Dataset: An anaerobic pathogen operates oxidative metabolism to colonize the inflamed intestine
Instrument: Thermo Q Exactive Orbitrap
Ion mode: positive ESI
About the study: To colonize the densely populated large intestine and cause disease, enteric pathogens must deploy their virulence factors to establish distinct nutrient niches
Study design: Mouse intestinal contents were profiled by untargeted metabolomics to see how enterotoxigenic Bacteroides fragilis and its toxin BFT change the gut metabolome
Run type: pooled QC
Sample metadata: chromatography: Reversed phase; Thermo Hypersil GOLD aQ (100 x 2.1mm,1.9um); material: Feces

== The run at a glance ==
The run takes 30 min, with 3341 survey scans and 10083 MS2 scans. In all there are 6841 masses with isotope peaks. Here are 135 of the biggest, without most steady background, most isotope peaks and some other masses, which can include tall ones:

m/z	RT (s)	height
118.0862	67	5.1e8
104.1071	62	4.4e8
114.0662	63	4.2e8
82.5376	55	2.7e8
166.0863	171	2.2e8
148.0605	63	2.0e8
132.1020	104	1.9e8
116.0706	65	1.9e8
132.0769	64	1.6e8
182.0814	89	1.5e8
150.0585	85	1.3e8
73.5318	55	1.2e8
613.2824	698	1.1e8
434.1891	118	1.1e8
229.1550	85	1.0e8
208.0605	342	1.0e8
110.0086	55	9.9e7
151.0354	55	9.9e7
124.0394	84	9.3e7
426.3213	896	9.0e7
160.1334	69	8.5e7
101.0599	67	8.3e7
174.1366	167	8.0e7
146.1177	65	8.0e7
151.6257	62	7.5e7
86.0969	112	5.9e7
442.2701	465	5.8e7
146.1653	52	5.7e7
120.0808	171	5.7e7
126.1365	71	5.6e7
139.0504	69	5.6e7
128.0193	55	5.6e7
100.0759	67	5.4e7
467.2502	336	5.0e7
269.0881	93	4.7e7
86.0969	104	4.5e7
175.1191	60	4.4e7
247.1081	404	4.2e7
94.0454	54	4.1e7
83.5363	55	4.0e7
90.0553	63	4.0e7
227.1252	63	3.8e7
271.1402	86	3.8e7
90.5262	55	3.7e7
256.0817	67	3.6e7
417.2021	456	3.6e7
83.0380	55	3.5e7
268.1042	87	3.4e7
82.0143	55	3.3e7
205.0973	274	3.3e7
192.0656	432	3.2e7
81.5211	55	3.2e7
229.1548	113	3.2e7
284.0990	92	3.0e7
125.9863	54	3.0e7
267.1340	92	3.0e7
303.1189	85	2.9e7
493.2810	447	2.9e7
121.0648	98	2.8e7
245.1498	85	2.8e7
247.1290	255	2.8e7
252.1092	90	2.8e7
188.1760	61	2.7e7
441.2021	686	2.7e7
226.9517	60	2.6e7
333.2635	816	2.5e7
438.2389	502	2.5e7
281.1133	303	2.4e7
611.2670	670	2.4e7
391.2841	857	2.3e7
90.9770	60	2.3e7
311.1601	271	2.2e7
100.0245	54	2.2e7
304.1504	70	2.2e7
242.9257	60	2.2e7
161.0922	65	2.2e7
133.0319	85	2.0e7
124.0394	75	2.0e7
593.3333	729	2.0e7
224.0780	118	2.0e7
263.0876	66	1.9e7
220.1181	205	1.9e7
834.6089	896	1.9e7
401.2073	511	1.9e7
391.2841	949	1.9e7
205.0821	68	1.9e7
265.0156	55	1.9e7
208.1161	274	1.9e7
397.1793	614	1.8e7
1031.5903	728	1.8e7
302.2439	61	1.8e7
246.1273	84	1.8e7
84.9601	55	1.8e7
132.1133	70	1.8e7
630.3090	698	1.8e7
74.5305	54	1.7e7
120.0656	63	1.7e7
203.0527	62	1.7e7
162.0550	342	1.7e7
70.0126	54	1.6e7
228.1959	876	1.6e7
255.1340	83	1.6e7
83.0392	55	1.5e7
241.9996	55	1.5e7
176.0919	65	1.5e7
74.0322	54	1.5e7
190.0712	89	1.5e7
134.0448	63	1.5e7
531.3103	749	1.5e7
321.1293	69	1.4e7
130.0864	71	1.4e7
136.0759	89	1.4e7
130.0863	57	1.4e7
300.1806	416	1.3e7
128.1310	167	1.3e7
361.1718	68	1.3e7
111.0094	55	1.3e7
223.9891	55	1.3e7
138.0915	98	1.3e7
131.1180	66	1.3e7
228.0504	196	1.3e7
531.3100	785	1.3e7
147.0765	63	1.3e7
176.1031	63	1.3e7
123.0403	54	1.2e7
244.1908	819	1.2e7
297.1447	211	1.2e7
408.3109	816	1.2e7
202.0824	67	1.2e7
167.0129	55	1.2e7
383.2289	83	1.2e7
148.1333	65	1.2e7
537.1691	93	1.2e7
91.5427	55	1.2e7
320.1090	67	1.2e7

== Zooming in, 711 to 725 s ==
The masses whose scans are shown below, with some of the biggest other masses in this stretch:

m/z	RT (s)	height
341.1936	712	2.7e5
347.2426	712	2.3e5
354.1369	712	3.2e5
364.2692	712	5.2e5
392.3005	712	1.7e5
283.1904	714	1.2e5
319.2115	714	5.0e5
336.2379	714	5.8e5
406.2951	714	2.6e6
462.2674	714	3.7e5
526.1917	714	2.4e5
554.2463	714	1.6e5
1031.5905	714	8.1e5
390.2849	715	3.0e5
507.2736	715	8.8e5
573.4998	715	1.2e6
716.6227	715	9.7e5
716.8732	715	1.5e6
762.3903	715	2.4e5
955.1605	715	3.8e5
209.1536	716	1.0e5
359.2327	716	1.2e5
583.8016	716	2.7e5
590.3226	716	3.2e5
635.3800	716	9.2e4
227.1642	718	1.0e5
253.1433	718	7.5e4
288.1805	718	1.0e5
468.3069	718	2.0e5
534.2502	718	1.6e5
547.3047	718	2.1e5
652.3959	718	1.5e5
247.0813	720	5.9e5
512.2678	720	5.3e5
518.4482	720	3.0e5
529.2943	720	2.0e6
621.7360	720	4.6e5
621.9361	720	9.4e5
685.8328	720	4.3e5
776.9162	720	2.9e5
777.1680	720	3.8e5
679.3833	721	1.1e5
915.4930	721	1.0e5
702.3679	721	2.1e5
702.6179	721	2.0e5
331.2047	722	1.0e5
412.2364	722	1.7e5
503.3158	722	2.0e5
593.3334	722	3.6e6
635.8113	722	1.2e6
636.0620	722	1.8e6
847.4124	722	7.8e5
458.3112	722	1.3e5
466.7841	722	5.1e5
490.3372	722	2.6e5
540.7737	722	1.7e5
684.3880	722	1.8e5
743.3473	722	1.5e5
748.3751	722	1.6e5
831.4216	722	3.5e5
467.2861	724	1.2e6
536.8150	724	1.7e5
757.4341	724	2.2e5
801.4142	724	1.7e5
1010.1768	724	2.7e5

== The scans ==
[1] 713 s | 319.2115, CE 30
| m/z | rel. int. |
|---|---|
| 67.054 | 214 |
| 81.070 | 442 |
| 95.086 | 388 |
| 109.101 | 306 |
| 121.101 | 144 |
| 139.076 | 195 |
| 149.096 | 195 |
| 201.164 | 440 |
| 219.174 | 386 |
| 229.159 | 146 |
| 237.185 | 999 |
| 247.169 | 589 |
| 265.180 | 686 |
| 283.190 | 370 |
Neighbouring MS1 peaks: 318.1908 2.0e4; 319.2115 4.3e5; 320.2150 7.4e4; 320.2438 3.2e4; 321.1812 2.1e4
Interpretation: Ion C16H31O6+, likely [M+H]+ of C16H30O6; structure open. Likely class: Fatty Acyls.
Peak formulas, by exact mass:
- 67.054: C5H7+
- 81.070: C6H9+
- 95.086: C7H11+
- 109.101: C8H13+
- 121.101: C9H13+
- 139.076: C8H11O2+
- 149.096: C10H13O+
- 201.164: C15H21+
- 219.174: C15H23O+
- 229.159: C16H21O+
- 237.185: C15H25O2+
- 247.169: C16H23O2+
- 265.180: C16H25O3+
- 283.190: C16H27O4+
Possible structures for C16H30O6 [M+H]+ (probability):
- 7,8-dihydroxyhexadecanedioic acid, O=C(O)CCCCCCCC(O)C(O)CCCCCC(=O)O 0.23
- not listed 0.77

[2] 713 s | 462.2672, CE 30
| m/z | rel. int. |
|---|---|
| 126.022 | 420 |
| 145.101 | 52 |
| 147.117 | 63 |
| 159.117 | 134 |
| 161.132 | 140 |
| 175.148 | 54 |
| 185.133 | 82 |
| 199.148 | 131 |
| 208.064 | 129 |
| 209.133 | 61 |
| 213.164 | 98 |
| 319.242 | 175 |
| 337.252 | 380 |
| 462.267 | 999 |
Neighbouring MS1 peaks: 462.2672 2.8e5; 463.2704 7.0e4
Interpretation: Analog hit: taurohyocholic acid | CC(CCC(=O)NCCS(=O)(=O)O)C1CCC2C3C(O)C(O)C4CC(O)CCC4(C)C3CCC12C | [M+H-2H2O]+ | delta -18.0106 | -H2O. Ion formula C26H40NO4S+. The link is tentative.
Peak formulas, by exact mass:
- 126.022: C2H8NO3S+
- 145.101: C11H13+
- 147.117: C11H15+
- 159.117: C12H15+
- 161.132: C12H17+
- 175.148: C13H19+
- 185.133: C14H17+
- 199.148: C15H19+
- 208.064: C7H14NO4S+
- 209.133: C16H17+
- 213.164: C16H21+
- 319.242: C24H31+
- 337.252: C24H33O+
- 462.267: C26H40NO4S+ precursor

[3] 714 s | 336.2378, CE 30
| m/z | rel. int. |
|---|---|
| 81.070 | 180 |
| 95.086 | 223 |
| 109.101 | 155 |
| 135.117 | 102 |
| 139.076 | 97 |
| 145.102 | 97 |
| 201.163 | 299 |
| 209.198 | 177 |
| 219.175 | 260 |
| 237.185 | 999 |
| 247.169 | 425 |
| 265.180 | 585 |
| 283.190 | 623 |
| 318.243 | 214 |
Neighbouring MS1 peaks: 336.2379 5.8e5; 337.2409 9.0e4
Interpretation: Appears at about the same time as scan 1, and together they fit one molecule, C16H30O6, as [M+H]+ there and [M+NH4]+ here. The ion is then C16H34NO6+.
Peak formulas, by exact mass:
- 81.070: C6H9+
- 95.086: C7H11+
- 109.101: C8H13+
- 135.117: C10H15+
- 139.076: C8H11O2+
- 145.102: C11H13+
- 201.163: C15H21+
- 219.175: C15H23O+
- 237.185: C15H25O2+
- 247.169: C16H23O2+
- 265.180: C16H25O3+
- 283.190: C16H27O4+
Possible structures for C16H30O6 [M+NH4]+ (probability):
- 7,8-dihydroxyhexadecanedioic acid, O=C(O)CCCCCCCC(O)C(O)CCCCCC(=O)O 0.14
- not listed 0.86

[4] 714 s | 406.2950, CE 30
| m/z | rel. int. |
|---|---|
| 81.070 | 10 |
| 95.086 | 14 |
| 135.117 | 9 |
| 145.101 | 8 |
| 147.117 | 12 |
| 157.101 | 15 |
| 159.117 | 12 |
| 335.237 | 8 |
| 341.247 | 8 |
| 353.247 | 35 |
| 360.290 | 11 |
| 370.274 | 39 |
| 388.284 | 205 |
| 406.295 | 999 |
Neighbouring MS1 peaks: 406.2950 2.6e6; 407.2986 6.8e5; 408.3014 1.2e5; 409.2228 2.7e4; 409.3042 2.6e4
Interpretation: Level 3: related to the [M+H]+ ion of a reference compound, COC(=O)CCC(C)C1CCC2C3CC(=O)C4CC(O)CCC4(C)C3CCC12C, with +N -CH (+0.9952 Da). Likely C24H39NO4, observed as [M+H]+. The scaffold is a hypothesis.
Peak formulas, by exact mass:
- 81.070: C6H9+
- 95.086: C7H11+
- 135.117: C10H15+
- 145.101: C11H13+
- 147.117: C11H15+
- 157.101: C12H13+
- 159.117: C12H15+
- 370.274: C24H36NO2+
- 388.284: C24H38NO3+
- 406.295: C24H40NO4+ precursor

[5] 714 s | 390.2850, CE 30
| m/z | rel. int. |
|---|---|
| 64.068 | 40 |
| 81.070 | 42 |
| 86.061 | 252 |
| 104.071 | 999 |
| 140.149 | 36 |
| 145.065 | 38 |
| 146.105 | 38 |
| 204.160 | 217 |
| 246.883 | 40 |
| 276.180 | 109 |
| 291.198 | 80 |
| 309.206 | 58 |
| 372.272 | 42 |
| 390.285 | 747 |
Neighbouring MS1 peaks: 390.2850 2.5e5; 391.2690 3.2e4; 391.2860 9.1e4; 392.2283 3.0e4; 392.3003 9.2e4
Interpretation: Best ion formula, uncertain: C20H40NO6+. This ion alone may not settle the call.
Peak formulas, by exact mass:
- 81.070: C6H9+
- 86.061: C4H8NO+
- 104.071: C4H10NO2+
- 204.160: C10H22NO3+
- 276.180: C13H26NO5+
- 309.206: C18H29O4+
- 390.285: C20H40NO6+ precursor

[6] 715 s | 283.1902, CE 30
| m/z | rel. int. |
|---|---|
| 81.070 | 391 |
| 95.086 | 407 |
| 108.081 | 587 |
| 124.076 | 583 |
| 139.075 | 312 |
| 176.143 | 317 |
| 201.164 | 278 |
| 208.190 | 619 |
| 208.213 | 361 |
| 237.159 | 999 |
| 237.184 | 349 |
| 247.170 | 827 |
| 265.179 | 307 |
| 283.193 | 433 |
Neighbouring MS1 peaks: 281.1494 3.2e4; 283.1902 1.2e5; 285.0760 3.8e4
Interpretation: Elutes with scan 1, and the two masses fit one molecule, C16H30O6, as [M+H]+ there and [M+H-2H2O]+ here. So this ion is probably C16H27O4+.
Peak formulas, by exact mass:
- 81.070: C6H9+
- 95.086: C7H11+
- 139.075: C8H11O2+
- 201.164: C15H21+
- 237.184: C15H25O2+
- 247.170: C16H23O2+
- 265.179: C16H25O3+
- 283.193: C16H27O4+ precursor

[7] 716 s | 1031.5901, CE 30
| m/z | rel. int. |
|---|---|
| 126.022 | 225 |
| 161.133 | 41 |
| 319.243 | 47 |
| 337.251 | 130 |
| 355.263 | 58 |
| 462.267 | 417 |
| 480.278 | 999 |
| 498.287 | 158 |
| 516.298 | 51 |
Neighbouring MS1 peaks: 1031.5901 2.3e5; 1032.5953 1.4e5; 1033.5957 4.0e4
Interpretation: Composition C52H91N2O14S2+; not identified further.
Peak formulas, by exact mass:
- 126.022: C2H8NO3S+
- 161.133: C12H17+
- 355.263: C24H35O2+
- 462.267: C26H40NO4S+
- 480.278: C26H42NO5S+

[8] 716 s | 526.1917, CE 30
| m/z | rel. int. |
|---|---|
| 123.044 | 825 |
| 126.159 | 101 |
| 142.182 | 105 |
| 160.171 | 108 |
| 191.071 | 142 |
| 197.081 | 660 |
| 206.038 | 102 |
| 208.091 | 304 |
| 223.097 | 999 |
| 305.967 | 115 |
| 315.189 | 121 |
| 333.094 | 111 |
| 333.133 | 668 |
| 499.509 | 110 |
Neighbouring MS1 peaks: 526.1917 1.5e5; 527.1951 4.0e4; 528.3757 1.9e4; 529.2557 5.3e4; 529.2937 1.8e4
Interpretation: Ion C24H32NO12+, likely [M+NH4]+ of C24H28O12; structure open. Likely class: Isoflavonoids.
Peak formulas, by exact mass:
- 123.044: C7H7O2+
- 191.071: C11H11O3+
- 197.081: C10H13O4+
- 223.097: C12H15O4+
- 333.133: C18H21O6+

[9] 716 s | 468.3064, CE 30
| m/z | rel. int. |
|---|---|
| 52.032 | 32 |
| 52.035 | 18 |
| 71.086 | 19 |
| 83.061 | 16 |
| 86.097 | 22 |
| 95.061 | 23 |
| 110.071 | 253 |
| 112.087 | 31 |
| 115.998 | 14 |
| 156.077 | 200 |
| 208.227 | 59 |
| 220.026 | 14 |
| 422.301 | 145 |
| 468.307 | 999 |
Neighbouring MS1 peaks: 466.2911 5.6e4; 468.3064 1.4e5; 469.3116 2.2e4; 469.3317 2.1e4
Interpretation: Ion C24H42N3O6+, likely [M+H]+ of C24H41N3O6; structure open.
Peak formulas, by exact mass:
- 71.086: C5H11+
- 83.061: C4H7N2+
- 86.097: C5H12N+
- 95.061: C5H7N2+
- 110.071: C5H8N3+
- 112.087: C5H10N3+
- 115.998: C3H2NO4+
- 156.077: C6H10N3O2+
- 422.301: C23H40N3O4+
- 468.307: C24H42N3O6+ precursor

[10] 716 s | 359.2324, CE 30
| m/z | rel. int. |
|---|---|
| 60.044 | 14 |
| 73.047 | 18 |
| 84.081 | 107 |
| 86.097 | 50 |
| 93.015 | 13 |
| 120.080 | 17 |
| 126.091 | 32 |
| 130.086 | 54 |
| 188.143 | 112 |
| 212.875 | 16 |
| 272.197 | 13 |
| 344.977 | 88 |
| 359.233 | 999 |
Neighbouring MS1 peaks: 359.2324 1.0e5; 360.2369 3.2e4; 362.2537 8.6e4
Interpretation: By mass alone: 130.086 C6H12NO2+, 126.091 C7H12NO+, 86.097 C5H12N+, 84.081 C5H10N+, 60.044 C2H6NO+. Possible markers: 86.097 (leucine or isoleucine immonium), 84.081 (lysine or pipecolate immonium). No formula scored well. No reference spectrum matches.

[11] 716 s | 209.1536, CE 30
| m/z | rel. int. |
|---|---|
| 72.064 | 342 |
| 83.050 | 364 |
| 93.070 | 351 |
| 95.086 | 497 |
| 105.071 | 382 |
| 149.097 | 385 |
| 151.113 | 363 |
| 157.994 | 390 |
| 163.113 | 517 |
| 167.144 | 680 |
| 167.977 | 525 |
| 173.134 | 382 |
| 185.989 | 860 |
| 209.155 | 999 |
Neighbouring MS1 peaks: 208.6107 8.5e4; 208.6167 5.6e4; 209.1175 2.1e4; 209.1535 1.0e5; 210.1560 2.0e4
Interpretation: Best ion formula, uncertain: C13H21O2+. The spectrum may be mixed.
Peak formulas, by exact mass:
- 83.050: C5H7O+
- 93.070: C7H9+
- 95.086: C7H11+
- 105.071: C8H9+
- 149.097: C10H13O+
- 151.113: C10H15O+
- 167.144: C11H19O+
- 173.134: C13H17+
- 209.155: C13H21O2+ precursor
Possible structures for C13H20O2 [M+H]+ (probability):
- Theaspirone, CC1=CC(=O)CC(C)(C)C12CCC(C)O2 0.10
- not listed 0.90

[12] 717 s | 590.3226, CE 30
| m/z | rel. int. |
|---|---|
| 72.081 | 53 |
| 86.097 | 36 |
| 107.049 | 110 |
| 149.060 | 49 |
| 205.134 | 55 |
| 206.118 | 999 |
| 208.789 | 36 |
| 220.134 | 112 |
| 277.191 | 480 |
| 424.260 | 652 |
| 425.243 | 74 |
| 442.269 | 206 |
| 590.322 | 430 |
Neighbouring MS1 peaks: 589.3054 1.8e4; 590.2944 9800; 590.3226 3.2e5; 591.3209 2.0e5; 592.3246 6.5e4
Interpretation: By mass alone: 107.049 C7H7O+, 72.081 C4H10N+. Tentative formulas, best first: C34H44N3O6+ 0.40. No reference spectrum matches.

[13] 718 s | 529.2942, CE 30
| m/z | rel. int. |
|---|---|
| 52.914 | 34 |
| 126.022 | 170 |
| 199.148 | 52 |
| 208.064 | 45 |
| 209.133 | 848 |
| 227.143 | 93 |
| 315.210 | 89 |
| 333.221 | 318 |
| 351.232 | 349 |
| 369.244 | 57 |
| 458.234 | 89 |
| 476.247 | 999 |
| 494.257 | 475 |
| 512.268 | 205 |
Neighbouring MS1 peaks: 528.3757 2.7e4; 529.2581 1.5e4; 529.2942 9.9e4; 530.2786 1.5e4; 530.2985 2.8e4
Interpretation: Ion C26H45N2O7S+, likely [M+NH4]+ of C26H41NO7S; structure open. Likely class: Steroids and steroid derivatives.
Peak formulas, by exact mass:
- 126.022: C2H8NO3S+
- 199.148: C15H19+
- 208.064: C7H14NO4S+
- 227.143: C16H19O+
- 369.244: C24H33O3+
- 476.247: C26H38NO5S+
- 494.257: C26H40NO6S+
- 512.268: C26H42NO7S+
Possible structures for C26H41NO7S [M+NH4]+ (probability):
- CC(CCC(=O)NCCS(=O)(=O)O)C1CCC2C3C(=O)CC4CC(=O)CCC4(C)C3CC(O)C12C (in silico) 0.13
- not listed 0.87

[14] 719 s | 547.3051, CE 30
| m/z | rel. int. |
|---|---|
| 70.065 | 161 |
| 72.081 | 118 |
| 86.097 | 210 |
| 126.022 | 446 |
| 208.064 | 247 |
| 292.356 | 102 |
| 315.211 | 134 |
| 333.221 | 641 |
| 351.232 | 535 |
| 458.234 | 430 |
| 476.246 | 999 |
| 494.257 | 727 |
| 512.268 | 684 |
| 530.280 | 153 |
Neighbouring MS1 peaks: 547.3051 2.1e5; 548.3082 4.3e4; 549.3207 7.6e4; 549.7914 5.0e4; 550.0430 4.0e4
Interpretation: Ion C26H47N2O8S+, likely [M+NH4]+ of C26H43NO8S; structure open.
Peak formulas, by exact mass:
- 70.065: C4H8N+
- 72.081: C4H10N+
- 86.097: C5H12N+
- 126.022: C2H8NO3S+
- 208.064: C7H14NO4S+
- 315.211: C16H31N2O2S+
- 458.234: C23H38O7S+•
- 476.246: C26H38NO5S+
- 494.257: C26H40NO6S+
- 512.268: C26H42NO7S+
- 530.280: C26H44NO8S+

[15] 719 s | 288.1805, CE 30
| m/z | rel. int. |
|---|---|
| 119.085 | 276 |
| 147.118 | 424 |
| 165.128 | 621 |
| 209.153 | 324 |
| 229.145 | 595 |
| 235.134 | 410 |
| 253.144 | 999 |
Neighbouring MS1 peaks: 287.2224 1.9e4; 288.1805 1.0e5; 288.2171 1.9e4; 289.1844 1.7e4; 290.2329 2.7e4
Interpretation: Ion C14H26NO5+, likely [M+NH4]+ of C14H22O5; structure open.
Peak formulas, by exact mass:
- 119.085: C9H11+
- 165.128: C11H17O+
- 253.144: C14H21O4+

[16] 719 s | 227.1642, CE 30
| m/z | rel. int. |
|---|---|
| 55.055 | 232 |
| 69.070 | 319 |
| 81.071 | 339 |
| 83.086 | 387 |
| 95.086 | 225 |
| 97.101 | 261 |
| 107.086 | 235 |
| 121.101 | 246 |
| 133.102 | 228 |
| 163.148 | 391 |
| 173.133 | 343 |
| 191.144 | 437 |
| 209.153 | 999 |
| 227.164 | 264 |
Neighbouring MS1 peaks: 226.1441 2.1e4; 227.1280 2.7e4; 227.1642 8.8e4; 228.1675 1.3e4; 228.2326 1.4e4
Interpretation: Composition C13H23O3+; not identified further.
Peak formulas, by exact mass:
- 55.055: C4H7+
- 69.070: C5H9+
- 81.071: C6H9+
- 83.086: C6H11+
- 95.086: C7H11+
- 97.101: C7H13+
- 107.086: C8H11+
- 121.101: C9H13+
- 133.102: C10H13+
- 163.148: C12H19+
- 173.133: C13H17+
- 191.144: C13H19O+
- 209.153: C13H21O2+
- 227.164: C13H23O3+ precursor

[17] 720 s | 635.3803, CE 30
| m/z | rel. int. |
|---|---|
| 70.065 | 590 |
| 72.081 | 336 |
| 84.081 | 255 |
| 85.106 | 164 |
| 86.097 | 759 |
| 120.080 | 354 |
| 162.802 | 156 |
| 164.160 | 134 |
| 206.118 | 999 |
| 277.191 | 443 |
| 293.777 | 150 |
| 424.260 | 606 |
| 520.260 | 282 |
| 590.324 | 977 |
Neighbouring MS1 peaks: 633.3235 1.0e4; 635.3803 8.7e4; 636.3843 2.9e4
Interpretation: Mass differences fit C2H7N to 590.324. By mass alone: 120.080 C8H10N+, 86.097 C5H12N+, 84.081 C5H10N+, 72.081 C4H10N+, 70.065 C4H8N+. Possible markers: 120.080 (phenylalanine immonium), 86.097 (leucine or isoleucine immonium), 84.081 (lysine or pipecolate immonium). Tentative formulas, best first: C36H51N4O6+ 0.18. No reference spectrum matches.

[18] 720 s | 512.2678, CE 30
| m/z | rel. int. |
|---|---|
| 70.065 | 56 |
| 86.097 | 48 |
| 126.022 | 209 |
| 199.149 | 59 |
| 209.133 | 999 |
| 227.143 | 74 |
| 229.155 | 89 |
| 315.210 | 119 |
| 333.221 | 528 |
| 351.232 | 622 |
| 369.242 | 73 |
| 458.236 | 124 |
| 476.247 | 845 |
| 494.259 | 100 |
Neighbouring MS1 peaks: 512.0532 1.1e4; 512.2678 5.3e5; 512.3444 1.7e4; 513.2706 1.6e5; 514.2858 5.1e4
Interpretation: Comes out with scan 13, and together they fit one molecule, C26H41NO7S, as [M+NH4]+ there and [M+H]+ here. So this ion is probably C26H42NO7S+.
Peak formulas, by exact mass:
- 70.065: C4H8N+
- 86.097: C5H12N+
- 126.022: C2H8NO3S+
- 199.149: C15H19+
- 209.133: C16H17+
- 227.143: C16H19O+
- 315.210: C24H27+
- 333.221: C24H29O+
- 351.232: C24H31O2+
- 369.242: C24H33O3+
- 458.236: C26H36NO4S+
- 476.247: C26H38NO5S+
- 494.259: C26H40NO6S+

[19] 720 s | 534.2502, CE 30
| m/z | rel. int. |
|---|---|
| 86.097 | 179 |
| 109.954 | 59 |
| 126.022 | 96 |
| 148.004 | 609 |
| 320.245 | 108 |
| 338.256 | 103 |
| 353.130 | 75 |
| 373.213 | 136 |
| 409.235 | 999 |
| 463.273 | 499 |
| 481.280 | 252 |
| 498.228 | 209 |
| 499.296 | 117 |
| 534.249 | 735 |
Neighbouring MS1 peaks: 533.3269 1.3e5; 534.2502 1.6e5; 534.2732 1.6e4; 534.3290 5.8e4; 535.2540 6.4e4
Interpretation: Elutes with scan 13, and the two masses fit one molecule, C26H41NO7S, as [M+NH4]+ there and [M+Na]+ here. So this ion is probably C26H41NNaO7S+.
Peak formulas, by exact mass:
- 86.097: C5H12N+
- 126.022: C2H8NO3S+
- 409.235: C24H34NaO4+
- 534.249: C26H41NNaO7S+ precursor

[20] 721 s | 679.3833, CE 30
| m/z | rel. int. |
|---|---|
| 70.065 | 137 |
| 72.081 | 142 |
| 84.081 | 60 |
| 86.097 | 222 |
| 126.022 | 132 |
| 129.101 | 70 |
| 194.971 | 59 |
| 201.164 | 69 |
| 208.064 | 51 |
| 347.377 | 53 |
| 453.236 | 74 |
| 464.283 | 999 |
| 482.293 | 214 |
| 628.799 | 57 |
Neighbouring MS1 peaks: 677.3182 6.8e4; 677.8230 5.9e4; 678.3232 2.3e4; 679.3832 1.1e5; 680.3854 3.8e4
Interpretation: Ion C32H59N2O11S+, likely [M+NH4]+ of C32H55NO11S; structure open.

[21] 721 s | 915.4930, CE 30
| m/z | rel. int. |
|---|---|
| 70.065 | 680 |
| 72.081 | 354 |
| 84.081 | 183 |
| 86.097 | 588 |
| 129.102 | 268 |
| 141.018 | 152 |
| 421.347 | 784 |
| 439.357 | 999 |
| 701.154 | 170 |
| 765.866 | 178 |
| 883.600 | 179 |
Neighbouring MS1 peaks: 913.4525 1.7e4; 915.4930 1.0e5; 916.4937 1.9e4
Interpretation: By mass alone: 129.102 C6H13N2O+, 86.097 C5H12N+, 84.081 C5H10N+, 72.081 C4H10N+, 70.065 C4H8N+. Possible markers: 86.097 (leucine or isoleucine immonium), 84.081 (lysine or pipecolate immonium), 70.065 (proline immonium). No formula scored well. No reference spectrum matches.

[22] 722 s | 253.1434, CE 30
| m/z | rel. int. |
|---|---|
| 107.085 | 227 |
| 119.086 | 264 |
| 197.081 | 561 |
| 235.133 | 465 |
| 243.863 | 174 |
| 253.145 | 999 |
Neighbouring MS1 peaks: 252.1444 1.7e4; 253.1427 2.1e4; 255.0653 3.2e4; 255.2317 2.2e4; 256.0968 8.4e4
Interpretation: Elutes with scan 15, and the two masses fit one molecule, C14H22O5, as [M+NH4]+ there and [M+H-H2O]+ here. That would make the ion C14H21O4+.
Peak formulas, by exact mass:
- 107.085: C8H11+
- 119.086: C9H11+
- 197.081: C10H13O4+
- 235.133: C14H19O3+
- 253.145: C14H21O4+ precursor
Possible structures for C14H20O4 [M+H]+ (probability):
- ubiquinol, COc1c(O)c(C)c(CC=C(C)C)c(O)c1OC 0.06
- CC(C)=CCC=C1CCC(C(=O)O)C(C(=O)O)C1 0.04
- 2-methyl-1-(2,4,6-trihydroxy-3-propylphenyl)butan-1-one, CCCc1c(O)cc(O)c(C(=O)C(C)CC)c1O 0.03
- not listed 0.87

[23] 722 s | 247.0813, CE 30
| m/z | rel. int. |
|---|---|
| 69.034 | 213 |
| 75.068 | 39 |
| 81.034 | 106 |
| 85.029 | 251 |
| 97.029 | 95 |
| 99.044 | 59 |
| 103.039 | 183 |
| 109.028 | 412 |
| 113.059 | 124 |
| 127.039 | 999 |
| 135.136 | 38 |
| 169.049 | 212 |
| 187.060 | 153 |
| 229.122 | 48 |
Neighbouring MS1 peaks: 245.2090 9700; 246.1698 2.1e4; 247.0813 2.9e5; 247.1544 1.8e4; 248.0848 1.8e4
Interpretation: Composition C10H15O7+; not identified further.
Peak formulas, by exact mass:
- 69.034: C4H5O+
- 81.034: C5H5O+
- 85.029: C4H5O2+
- 97.029: C5H5O2+
- 99.044: C5H7O2+
- 103.039: C4H7O3+
- 109.028: C6H5O2+
- 113.059: C6H9O2+
- 127.039: C6H7O3+
- 169.049: C8H9O4+
- 187.060: C8H11O5+
Possible structures (probability):
- CC(=O)OC1C2COC(O2)C(OC(C)=O)C1O as [M+H]+ 0.09
- cellulose acetate, CC(=O)OCC1OC(O)C(OC(C)=O)C(O)C1O as [M+H-H2O]+ 0.05
- CC(=O)OC1C2OCC(O2)C(O)C1OC(C)=O as [M+H]+ 0.04
- CC(=O)OCC1OC(O)(COC(C)=O)C(O)C1O as [M+H-H2O]+ 0.04
- not listed 0.78

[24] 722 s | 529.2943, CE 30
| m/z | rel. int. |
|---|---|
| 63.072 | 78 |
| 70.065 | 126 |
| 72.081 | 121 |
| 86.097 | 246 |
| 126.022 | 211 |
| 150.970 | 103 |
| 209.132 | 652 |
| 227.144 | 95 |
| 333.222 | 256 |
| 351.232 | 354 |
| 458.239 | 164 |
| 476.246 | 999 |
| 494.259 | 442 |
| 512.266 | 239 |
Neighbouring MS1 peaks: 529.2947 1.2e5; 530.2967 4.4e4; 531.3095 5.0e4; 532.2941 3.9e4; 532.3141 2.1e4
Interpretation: Ion C26H45N2O7S+, likely [M+NH4]+ of C26H41NO7S; structure open. Likely class: Steroids and steroid derivatives.
Peak formulas, by exact mass:
- 70.065: C4H8N+
- 72.081: C4H10N+
- 86.097: C5H12N+
- 126.022: C2H8NO3S+
- 150.970: C3H3O5S+
- 227.144: C16H19O+
- 476.246: C26H38NO5S+
- 494.259: C26H40NO6S+
Possible structures for C26H41NO7S [M+NH4]+ (probability):
- CC(CCC(=O)NCCS(=O)(=O)O)C1CCC2C3C(=O)CC4CC(=O)CCC4(C)C3CC(O)C12C (in silico) 0.13
- not listed 0.87

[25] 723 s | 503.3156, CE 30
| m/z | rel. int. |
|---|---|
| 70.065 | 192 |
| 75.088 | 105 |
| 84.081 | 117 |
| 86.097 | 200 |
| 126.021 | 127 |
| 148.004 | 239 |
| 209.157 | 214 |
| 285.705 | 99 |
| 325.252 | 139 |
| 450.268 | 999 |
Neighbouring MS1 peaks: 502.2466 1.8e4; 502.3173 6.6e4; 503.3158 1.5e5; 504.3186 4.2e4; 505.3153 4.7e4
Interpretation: By mass alone: 86.097 C5H12N+, 84.081 C5H10N+, 70.065 C4H8N+. Possible markers: 86.097 (leucine or isoleucine immonium), 70.065 (proline immonium). No formula scored well. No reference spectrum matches.

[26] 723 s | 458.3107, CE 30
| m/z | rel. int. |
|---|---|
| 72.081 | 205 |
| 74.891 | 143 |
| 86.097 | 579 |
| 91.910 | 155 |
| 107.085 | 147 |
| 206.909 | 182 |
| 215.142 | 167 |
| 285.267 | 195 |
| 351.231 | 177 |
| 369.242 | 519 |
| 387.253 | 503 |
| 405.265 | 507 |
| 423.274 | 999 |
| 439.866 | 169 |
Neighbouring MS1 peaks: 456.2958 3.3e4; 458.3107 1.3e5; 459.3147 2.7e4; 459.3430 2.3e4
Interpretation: Composition C24H44NO7+; not identified further.
Peak formulas, by exact mass:
- 107.085: C8H11+
- 369.242: C24H33O3+
- 387.253: C24H35O4+
- 405.265: C24H37O5+
- 423.274: C24H39O6+

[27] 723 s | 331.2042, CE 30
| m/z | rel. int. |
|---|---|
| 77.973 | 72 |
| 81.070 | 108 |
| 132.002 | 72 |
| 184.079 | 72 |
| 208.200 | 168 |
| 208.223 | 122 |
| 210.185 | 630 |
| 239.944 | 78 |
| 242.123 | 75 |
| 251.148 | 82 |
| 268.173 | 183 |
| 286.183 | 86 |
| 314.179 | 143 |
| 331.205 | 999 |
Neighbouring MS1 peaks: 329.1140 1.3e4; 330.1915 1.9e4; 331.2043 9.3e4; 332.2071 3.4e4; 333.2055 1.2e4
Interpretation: Composition C16H31N2O3S+; not identified further.
Peak formulas, by exact mass:
- 81.070: C6H9+
- 184.079: C9H14NOS+
- 210.185: C13H24NO+
- 268.173: C15H26NOS+
- 314.179: C16H28NO3S+
- 331.205: C16H31N2O3S+ precursor

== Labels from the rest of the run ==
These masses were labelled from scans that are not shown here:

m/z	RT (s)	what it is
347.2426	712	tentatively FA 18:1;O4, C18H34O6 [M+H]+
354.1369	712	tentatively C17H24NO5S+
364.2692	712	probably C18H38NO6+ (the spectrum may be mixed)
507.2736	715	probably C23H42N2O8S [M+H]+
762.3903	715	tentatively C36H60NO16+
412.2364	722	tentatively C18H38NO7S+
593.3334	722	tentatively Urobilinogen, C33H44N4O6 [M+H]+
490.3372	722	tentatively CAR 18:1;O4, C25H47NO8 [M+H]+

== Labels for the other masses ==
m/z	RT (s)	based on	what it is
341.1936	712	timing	probably [M+Na]+ of the molecule that gives 336.2379 (C16H30O6)
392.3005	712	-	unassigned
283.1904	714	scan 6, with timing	probably [M+H-2H2O]+ of the molecule that gives 336.2379 (C16H30O6)
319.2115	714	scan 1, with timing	probably [M+H]+ of the molecule that gives 336.2379 (C16H30O6)
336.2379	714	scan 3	probably C16H30O6 [M+NH4]+
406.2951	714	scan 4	probably C24H39NO4 [M+H]+
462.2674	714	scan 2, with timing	C26H40NO4S+, probably an in-source fragment of the molecule that gives 1031.5905 (C52H91N2O14S2+)
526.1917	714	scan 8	probably C24H28O12 [M+NH4]+
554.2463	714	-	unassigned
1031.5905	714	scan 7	C52H91N2O14S2+
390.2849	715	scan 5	tentatively C20H40NO6+
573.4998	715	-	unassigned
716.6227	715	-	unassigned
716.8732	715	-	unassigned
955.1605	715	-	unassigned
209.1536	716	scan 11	tentatively C13H21O2+ (the spectrum may be mixed)
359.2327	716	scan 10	unassigned
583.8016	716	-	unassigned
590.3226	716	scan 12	unassigned
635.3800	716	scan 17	unassigned
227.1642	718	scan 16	C13H23O3+
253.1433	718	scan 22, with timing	probably [M+H-H2O]+ of the molecule that gives 288.1805 (C14H22O5)
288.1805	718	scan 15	probably C14H22O5 [M+NH4]+
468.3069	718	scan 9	probably C24H41N3O6 [M+H]+
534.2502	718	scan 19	probably C26H41NO7S [M+Na]+
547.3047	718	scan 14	probably C26H43NO8S [M+NH4]+
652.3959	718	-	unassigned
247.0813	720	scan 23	C10H15O7+
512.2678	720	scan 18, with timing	probably [M+H-H2O]+ of the molecule that gives 547.3047 (C26H43NO8S)
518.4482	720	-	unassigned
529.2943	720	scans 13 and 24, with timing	probably [M+NH4]+ of the molecule that gives 534.2502 (C26H41NO7S)
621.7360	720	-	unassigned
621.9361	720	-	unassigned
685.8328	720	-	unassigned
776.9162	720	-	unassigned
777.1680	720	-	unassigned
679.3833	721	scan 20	probably C32H55NO11S [M+NH4]+
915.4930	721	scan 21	unassigned
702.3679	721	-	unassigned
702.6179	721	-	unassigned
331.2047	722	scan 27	C16H31N2O3S+
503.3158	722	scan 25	unassigned
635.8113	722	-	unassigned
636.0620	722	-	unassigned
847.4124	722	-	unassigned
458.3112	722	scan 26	C24H44NO7+
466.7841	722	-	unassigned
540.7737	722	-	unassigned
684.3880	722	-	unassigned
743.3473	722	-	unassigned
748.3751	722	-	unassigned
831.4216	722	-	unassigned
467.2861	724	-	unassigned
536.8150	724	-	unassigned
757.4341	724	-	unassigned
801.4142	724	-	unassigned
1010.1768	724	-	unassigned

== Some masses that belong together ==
- At 714 s, 4 masses probably come from one molecule, C16H30O6: 336.2379 [M+NH4]+, 319.2115 [M+H]+, 341.1936 [M+Na]+ and 283.1904 [M+H-2H2O]+.
- At 718 s, 2 masses probably come from one molecule, C26H43NO8S: 547.3047 [M+NH4]+ and 512.2678 [M+H-H2O]+.
- At 718 s, 2 masses probably come from one molecule, C26H41NO7S: 534.2502 [M+Na]+ and 529.2943 [M+NH4]+.
- At 718 s, 2 masses probably come from one molecule, C14H22O5: 288.1805 [M+NH4]+ and 253.1433 [M+H-H2O]+.